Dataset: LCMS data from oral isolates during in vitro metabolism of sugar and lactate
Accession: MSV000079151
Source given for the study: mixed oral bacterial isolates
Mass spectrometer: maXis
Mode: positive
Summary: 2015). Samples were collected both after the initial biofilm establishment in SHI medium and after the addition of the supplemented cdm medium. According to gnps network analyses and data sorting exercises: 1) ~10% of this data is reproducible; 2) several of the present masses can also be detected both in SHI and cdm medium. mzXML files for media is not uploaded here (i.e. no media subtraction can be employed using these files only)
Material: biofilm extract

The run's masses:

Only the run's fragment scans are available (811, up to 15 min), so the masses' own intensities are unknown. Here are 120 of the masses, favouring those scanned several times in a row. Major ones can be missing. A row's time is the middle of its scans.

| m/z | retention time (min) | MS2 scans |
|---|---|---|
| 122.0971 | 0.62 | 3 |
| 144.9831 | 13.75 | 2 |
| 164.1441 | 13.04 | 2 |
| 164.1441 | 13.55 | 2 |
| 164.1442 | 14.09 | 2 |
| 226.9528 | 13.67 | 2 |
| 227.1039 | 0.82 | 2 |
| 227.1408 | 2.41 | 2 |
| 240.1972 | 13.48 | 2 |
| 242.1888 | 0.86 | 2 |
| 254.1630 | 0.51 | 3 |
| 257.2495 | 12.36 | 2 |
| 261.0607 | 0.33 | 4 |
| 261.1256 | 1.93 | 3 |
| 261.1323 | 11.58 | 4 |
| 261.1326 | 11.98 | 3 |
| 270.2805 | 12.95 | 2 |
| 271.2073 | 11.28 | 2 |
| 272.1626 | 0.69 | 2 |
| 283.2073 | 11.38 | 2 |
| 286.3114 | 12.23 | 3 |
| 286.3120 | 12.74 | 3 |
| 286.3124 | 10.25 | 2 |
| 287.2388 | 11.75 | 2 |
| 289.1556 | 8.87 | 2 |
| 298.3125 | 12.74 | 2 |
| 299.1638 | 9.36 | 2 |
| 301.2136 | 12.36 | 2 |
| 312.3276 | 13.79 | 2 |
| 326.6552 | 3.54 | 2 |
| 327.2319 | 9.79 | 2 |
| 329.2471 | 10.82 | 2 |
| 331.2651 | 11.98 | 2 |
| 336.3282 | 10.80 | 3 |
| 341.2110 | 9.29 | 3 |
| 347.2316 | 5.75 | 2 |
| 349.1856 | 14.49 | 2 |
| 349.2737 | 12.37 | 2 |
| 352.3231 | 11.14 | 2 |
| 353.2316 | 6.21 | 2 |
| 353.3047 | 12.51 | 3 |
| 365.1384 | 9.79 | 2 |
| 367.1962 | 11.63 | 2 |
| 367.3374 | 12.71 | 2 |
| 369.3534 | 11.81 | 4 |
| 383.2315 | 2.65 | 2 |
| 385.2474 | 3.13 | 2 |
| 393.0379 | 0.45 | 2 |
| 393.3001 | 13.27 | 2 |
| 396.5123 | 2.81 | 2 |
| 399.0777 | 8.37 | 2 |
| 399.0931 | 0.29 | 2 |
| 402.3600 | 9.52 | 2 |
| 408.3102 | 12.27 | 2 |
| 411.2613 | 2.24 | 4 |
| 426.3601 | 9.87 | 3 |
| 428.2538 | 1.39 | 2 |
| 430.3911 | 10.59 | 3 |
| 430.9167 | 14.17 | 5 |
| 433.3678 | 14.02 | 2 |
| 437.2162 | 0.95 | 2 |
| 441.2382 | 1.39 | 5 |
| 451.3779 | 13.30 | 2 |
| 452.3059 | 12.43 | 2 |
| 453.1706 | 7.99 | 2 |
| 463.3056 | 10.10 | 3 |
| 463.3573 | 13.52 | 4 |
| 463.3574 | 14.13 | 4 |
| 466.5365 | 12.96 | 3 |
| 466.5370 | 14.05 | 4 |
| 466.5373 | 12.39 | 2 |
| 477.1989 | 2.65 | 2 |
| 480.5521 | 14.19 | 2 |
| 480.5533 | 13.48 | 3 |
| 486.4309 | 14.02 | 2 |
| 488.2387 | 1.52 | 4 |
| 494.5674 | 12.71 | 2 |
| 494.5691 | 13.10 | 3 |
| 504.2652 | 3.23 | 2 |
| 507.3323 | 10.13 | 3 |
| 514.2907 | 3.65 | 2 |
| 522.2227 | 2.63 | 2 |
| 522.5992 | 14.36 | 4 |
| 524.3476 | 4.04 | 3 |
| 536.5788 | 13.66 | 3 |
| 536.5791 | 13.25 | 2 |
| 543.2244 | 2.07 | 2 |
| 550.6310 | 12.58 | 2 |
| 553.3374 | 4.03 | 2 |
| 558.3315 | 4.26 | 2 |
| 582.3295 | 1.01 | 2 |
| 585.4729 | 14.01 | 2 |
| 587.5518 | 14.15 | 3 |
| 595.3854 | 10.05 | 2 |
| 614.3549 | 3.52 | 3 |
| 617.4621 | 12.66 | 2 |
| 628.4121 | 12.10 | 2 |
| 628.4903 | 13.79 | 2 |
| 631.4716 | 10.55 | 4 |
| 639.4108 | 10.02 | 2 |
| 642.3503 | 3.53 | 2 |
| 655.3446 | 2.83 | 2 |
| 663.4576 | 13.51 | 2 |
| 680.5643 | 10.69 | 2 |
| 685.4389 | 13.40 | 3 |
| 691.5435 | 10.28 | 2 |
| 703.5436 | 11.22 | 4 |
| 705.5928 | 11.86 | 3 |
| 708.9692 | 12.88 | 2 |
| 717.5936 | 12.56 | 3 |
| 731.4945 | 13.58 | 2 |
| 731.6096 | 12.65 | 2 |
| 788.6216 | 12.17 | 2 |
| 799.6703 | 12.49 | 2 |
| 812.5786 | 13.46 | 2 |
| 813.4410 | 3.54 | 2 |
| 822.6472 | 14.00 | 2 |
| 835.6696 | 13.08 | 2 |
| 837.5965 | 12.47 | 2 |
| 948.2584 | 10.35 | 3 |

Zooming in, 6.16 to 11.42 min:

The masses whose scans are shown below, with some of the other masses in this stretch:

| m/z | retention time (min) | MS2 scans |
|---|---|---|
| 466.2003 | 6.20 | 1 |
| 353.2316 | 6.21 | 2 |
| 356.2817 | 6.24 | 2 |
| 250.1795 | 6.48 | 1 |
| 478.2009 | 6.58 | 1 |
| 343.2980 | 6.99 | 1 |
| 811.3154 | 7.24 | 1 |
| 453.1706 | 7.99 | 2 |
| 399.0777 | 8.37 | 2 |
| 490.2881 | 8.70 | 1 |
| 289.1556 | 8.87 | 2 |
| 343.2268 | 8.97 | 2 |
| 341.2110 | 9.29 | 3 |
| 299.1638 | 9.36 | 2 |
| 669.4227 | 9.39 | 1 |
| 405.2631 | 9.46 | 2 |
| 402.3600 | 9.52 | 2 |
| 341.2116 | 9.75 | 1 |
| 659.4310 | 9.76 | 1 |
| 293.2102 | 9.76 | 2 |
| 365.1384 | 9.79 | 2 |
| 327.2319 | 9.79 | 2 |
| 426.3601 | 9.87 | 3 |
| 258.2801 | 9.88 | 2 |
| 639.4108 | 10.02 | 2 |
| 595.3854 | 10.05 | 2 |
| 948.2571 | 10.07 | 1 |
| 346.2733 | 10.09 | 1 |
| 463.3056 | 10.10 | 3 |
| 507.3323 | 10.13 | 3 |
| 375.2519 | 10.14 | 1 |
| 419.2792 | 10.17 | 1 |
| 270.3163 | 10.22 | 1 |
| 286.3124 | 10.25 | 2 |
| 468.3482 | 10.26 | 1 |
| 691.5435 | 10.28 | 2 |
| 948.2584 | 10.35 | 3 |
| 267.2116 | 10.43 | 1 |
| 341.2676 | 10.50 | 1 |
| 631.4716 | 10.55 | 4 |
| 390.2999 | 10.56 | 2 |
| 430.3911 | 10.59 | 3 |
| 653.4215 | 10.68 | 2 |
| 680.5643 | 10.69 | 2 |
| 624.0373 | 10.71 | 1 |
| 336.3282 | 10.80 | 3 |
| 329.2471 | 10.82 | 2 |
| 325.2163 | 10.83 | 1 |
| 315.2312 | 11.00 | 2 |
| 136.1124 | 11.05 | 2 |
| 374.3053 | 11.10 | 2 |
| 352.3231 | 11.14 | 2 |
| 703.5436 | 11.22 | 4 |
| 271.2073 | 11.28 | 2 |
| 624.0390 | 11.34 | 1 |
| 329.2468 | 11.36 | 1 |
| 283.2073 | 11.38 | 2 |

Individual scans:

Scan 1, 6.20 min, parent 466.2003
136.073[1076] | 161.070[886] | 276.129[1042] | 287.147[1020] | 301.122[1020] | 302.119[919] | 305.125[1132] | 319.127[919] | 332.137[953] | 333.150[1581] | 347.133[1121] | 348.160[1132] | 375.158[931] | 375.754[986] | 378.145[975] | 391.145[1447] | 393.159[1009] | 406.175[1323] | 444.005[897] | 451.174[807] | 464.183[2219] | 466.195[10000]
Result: Best ion formula, uncertain: C26H24N7O2+.
Annotated peaks:
- m/z 161.070 C9H9N2O+
- m/z 302.119 C20H16NO2+
- m/z 305.125 C19H17N2O2+
- m/z 319.127 C17H15N6O+
- m/z 332.137 C20H18N3O2+
- m/z 378.145 C22H16N7+
- m/z 406.175 C24H20N7+
- m/z 466.195 C26H24N7O2+ precursor

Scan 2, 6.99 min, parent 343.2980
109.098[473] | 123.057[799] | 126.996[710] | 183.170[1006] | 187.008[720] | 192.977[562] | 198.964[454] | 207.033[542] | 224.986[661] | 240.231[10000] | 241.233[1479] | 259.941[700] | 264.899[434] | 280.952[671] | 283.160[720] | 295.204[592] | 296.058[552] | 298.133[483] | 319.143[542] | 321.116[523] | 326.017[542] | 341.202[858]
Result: Composition C19H39N2O3+; not identified further. Class: Carboxylic acids and derivatives.
Annotated peaks:
- m/z 240.231 C15H30NO+

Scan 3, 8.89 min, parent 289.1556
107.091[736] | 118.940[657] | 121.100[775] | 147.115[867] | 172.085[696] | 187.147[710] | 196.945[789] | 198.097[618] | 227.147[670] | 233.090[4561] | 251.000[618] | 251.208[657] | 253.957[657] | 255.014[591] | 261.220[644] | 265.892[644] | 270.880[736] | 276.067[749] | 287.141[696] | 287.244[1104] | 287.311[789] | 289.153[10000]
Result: Best ion formula, uncertain: C12H27NaO4P+. This scan alone may not settle the call.

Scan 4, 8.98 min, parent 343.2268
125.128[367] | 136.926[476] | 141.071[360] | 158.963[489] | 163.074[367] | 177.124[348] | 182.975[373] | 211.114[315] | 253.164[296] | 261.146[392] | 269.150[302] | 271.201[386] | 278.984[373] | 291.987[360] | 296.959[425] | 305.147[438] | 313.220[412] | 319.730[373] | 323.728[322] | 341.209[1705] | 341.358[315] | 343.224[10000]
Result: Best ion formula, uncertain: C20H32NaO3+. This ion alone may not settle the call.

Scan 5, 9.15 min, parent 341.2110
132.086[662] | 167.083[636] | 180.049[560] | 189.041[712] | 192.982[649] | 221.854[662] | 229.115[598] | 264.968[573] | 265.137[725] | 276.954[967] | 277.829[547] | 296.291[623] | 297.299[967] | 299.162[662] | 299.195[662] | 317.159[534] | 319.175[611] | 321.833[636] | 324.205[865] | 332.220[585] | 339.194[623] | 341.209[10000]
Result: Best ion formula, uncertain: C22H29O3+. This scan alone may not settle the call.

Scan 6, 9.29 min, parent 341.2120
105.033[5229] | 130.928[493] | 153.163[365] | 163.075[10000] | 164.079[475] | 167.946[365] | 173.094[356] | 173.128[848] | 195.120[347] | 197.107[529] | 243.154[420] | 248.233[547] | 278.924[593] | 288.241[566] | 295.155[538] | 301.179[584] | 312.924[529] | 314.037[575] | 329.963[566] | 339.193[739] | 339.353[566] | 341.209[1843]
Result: Best ion formula, uncertain: C22H29O3+. This scan alone may not settle the call.
Annotated peaks:
- m/z 105.033 C7H5O+
- m/z 163.075 C10H11O2+
- m/z 301.179 C19H25O3+
- m/z 341.209 C22H29O3+ precursor

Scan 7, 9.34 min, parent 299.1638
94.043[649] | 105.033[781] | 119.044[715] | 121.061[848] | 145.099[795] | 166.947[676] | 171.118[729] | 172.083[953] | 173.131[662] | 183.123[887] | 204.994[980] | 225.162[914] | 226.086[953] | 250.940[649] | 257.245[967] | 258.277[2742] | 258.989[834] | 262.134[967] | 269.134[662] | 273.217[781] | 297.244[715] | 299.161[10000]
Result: Neutral losses: C2H2O3 to 225.162. No confident formula. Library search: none.

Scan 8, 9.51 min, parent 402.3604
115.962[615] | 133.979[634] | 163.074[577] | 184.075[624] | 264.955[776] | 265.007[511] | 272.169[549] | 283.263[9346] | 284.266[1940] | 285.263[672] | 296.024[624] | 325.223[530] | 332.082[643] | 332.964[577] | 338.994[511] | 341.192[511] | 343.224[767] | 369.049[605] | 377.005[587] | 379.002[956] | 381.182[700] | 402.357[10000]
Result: Tentatively 2-hexadecanoyloxyethyl-bis(2-hydroxyethyl)-methylazanium, CCCCCCCCCCCCCCCC(=O)OCC[N+](C)(CCO)CCO or a related isomer (C23H48NO4, [M]+). This scan alone may not settle the call.
Annotated peaks:
- m/z 283.263 C18H35O2+
- m/z 402.357 C23H48NO4+ precursor

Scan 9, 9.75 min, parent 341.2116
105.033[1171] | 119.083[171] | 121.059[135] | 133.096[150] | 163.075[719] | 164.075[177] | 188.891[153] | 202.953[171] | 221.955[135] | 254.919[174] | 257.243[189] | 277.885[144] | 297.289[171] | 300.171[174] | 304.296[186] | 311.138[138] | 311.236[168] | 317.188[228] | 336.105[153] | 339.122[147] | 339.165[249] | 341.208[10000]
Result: Best ion formula, uncertain: C22H29O3+.

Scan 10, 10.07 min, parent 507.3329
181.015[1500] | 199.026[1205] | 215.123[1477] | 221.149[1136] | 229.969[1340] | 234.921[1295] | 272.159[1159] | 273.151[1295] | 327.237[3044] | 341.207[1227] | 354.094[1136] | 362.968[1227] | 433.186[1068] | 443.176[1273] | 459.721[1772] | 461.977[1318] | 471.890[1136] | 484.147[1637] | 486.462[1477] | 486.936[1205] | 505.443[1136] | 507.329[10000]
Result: Best ion formula, uncertain: C29H47O7+. This scan alone may not settle the call. Much of the strong signal is not assigned to this ion.

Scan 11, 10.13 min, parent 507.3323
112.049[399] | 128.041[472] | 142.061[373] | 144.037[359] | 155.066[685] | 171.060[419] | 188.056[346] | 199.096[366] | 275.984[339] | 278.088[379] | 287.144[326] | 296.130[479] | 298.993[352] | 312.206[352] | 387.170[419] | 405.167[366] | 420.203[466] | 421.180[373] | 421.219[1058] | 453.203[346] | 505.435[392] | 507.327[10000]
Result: Best ion formula, uncertain: C29H47O7+. This scan alone may not settle the call.

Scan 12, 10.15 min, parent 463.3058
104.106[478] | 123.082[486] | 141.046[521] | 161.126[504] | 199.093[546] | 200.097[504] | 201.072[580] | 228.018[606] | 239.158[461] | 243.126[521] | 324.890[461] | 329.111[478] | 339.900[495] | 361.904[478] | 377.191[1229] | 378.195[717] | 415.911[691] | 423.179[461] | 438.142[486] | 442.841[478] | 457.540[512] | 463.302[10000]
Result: By mass alone: 123.082 C8H11O+, 104.106 C5H14NO+. No confident formula. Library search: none.

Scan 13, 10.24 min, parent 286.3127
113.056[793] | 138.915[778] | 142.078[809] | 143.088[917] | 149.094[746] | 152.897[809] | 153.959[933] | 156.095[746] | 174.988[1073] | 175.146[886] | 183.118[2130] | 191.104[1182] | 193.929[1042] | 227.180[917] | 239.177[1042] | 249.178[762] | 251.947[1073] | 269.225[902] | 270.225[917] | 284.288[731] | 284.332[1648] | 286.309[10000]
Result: Best ion formula, uncertain: C18H40NO+. This scan alone may not settle the call.

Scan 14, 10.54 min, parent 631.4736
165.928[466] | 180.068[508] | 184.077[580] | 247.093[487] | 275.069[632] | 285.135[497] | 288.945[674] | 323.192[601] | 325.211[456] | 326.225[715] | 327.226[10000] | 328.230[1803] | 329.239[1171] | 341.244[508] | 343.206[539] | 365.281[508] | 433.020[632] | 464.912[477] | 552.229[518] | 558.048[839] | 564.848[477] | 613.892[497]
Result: Best ion formula, uncertain: C40H64NaO4+. This scan alone may not settle the call.
Annotated peaks:
- m/z 325.211 C20H30NaO2+
- m/z 327.226 C20H32NaO2+

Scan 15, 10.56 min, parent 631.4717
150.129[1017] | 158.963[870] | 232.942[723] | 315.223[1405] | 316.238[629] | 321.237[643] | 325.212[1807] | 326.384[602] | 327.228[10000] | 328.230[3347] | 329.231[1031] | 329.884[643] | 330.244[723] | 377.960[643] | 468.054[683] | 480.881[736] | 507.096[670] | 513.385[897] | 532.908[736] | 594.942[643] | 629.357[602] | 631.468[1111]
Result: Best ion formula, uncertain: C40H64NaO4+. This scan alone may not settle the call.
Annotated peaks:
- m/z 321.237 C18H34NaO3+
- m/z 325.212 C20H30NaO2+
- m/z 513.385 C31H54NaO4+
- m/z 631.468 C40H64NaO4+ precursor

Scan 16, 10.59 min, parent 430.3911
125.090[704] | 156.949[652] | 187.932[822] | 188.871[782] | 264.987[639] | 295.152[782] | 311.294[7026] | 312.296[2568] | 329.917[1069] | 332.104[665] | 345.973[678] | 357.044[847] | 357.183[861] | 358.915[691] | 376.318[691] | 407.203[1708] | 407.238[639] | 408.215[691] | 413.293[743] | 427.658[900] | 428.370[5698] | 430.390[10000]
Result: Best ion formula, uncertain: C25H52NO4+.

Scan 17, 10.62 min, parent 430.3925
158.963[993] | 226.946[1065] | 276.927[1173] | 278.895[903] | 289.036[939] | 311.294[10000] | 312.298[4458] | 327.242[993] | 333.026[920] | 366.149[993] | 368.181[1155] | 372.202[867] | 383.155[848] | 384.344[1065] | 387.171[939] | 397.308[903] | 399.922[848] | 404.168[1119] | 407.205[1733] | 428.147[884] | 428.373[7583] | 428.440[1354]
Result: Best ion formula, uncertain: C25H52NO4+.
Annotated peaks:
- m/z 311.294 C20H39O2+
- m/z 384.344 C23H46NO3+

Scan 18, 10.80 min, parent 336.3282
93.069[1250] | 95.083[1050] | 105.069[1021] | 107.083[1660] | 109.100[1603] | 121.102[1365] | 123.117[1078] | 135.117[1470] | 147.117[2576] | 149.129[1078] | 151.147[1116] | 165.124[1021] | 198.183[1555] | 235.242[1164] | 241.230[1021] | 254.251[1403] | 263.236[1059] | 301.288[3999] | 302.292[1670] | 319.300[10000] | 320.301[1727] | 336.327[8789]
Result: Best ion formula, uncertain: C22H42NO+.
Annotated peaks:
- m/z 93.069 C7H9+
- m/z 105.069 C8H9+
- m/z 109.100 C8H13+
- m/z 121.102 C9H13+
- m/z 123.117 C9H15+
- m/z 135.117 C10H15+
- m/z 147.117 C11H15+
- m/z 151.147 C11H19+
- m/z 198.183 C12H24NO+
- m/z 235.242 C17H31+
- m/z 263.236 C18H31O+
- m/z 301.288 C22H37+
- m/z 319.300 C22H39O+
- m/z 336.327 C22H42NO+ precursor

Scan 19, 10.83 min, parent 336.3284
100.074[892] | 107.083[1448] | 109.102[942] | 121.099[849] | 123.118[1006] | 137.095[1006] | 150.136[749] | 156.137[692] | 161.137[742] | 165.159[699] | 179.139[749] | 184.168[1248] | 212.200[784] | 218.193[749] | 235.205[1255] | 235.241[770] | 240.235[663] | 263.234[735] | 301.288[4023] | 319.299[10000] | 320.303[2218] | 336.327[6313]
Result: Best ion formula, uncertain: C22H42NO+.
Annotated peaks:
- m/z 100.074 C5H10NO+
- m/z 107.083 C8H11+
- m/z 109.102 C8H13+
- m/z 123.118 C9H15+
- m/z 137.095 C9H13O+
- m/z 156.137 C9H18NO+
- m/z 184.168 C11H22NO+
- m/z 212.200 C13H26NO+
- m/z 235.205 C16H27O+
- m/z 235.241 C17H31+
- m/z 263.234 C18H31O+
- m/z 301.288 C22H37+
- m/z 319.299 C22H39O+
- m/z 336.327 C22H42NO+ precursor

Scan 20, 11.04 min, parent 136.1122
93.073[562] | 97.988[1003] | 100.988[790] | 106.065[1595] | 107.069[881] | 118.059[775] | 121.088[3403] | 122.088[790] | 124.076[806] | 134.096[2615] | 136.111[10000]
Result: Composition C9H14N+; not identified further.

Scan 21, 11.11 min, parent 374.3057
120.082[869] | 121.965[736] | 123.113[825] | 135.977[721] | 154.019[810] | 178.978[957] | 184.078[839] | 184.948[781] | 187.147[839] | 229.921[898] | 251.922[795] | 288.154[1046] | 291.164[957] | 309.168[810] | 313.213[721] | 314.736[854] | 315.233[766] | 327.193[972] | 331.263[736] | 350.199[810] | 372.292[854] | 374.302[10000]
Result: Best ion formula, uncertain: C22H41NNaO2+. This ion alone may not settle the call.

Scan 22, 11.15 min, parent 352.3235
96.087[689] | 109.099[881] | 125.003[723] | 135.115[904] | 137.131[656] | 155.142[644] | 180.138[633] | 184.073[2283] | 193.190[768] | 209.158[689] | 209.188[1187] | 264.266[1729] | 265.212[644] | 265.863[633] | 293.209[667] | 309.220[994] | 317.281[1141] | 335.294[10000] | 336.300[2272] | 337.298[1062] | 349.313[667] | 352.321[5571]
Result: Best ion formula, uncertain: C22H42NO2+.
Annotated peaks:
- m/z 137.131 C10H17+
- m/z 155.142 C10H19O+
- m/z 180.138 C11H18NO+
- m/z 209.188 C14H25O+
- m/z 264.266 C18H34N+
- m/z 317.281 C22H37O+
- m/z 335.294 C22H39O2+
- m/z 352.321 C22H42NO2+ precursor

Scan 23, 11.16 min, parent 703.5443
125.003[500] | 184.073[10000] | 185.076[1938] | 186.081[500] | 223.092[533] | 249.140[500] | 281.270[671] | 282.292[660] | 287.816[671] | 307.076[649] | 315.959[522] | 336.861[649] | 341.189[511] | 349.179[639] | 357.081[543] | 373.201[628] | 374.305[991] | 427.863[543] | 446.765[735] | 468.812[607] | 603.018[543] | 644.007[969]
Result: Ion C38H76N2O7P+, likely [M+H]+ of C38H75N2O7P; structure open. This scan alone may not settle the call.
Annotated peaks:
- m/z 184.073 C5H15NO4P+
- m/z 374.305 C24H40NO2+

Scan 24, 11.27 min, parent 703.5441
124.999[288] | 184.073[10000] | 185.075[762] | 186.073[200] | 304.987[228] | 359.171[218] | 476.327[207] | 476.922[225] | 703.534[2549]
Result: Best ion formula, uncertain: C38H76N2O7P+. Class: Glycerophospholipids.

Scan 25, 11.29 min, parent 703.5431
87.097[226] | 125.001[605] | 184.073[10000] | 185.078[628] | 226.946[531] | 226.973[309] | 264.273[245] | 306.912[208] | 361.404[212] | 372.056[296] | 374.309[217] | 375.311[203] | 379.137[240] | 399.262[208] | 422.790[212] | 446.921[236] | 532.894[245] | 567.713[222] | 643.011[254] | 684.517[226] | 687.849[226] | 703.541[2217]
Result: Best ion formula, uncertain: C38H76N2O7P+.
Annotated peaks:
- m/z 125.001 C2H6O4P+
- m/z 703.541 C38H76N2O7P+ precursor

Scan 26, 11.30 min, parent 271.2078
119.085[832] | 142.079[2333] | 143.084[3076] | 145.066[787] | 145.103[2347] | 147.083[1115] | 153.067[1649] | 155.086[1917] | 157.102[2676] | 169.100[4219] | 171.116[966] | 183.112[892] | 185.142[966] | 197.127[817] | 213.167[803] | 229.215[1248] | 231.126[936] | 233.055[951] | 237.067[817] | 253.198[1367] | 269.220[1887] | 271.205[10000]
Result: Best ion formula, uncertain: C19H27O+.

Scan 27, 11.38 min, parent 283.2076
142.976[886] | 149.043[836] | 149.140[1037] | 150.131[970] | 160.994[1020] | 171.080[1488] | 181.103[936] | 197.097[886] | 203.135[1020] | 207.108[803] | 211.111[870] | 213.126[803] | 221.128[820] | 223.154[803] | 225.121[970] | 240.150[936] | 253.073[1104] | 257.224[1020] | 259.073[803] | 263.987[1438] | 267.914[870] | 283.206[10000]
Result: Best ion formula, uncertain: C20H27O+.

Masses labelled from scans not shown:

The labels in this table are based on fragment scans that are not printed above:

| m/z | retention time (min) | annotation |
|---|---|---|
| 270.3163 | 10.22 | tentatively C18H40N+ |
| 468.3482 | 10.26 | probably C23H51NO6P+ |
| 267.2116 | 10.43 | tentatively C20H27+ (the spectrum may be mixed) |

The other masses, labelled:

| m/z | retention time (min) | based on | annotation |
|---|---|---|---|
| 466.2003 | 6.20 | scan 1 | tentatively C26H24N7O2+ |
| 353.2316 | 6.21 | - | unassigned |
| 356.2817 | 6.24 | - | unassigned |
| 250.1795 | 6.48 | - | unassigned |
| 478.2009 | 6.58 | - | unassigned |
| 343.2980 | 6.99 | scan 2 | C19H39N2O3+ |
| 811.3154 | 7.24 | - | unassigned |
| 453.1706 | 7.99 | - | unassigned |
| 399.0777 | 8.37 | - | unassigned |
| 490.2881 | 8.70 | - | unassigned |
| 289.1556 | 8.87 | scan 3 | tentatively C12H27NaO4P+ |
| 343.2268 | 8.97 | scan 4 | tentatively C20H32NaO3+ |
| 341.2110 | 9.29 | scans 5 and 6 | tentatively C22H29O3+ |
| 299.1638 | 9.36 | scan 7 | unassigned |
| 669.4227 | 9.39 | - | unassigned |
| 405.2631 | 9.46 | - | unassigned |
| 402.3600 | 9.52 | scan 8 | tentatively 2-hexadecanoyloxyethyl-bis(2-hydroxyethyl)-methylazanium or an isomer, C23H48NO4 [M]+, usually a lab contaminant |
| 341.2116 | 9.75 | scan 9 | tentatively C22H29O3+ |
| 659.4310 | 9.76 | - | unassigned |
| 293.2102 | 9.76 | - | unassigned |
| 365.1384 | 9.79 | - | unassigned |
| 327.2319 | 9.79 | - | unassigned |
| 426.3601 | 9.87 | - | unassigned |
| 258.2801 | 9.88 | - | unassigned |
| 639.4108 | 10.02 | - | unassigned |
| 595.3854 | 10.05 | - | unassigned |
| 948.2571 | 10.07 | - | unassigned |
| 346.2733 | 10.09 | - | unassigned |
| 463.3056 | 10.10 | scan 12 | unassigned |
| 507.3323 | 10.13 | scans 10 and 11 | tentatively C29H47O7+ (the spectrum may be mixed) |
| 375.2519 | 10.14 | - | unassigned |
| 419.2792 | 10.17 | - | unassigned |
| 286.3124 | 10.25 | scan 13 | tentatively C18H40NO+ |
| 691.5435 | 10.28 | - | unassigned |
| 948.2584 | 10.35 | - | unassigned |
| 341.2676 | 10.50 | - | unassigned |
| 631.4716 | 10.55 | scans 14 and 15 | tentatively C40H64NaO4+ |
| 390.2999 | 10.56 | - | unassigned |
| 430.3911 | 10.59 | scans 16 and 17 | tentatively C25H52NO4+ |
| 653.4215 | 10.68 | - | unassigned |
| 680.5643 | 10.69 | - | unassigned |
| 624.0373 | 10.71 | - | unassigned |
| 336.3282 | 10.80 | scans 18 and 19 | tentatively C22H42NO+ |
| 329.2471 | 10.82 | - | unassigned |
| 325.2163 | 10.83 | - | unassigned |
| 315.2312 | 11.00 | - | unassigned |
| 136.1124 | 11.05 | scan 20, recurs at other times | probably C9H14N+ (perhaps background, or a peak's tail) |
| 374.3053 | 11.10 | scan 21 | tentatively C22H41NNaO2+ |
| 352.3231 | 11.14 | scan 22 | tentatively C22H42NO2+ |
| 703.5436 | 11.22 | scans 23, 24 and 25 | probably C38H75N2O7P [M+H]+ |
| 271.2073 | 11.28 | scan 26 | tentatively C19H27O+ |
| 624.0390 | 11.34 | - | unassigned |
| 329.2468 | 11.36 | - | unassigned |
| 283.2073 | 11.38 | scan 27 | tentatively C20H27O+ |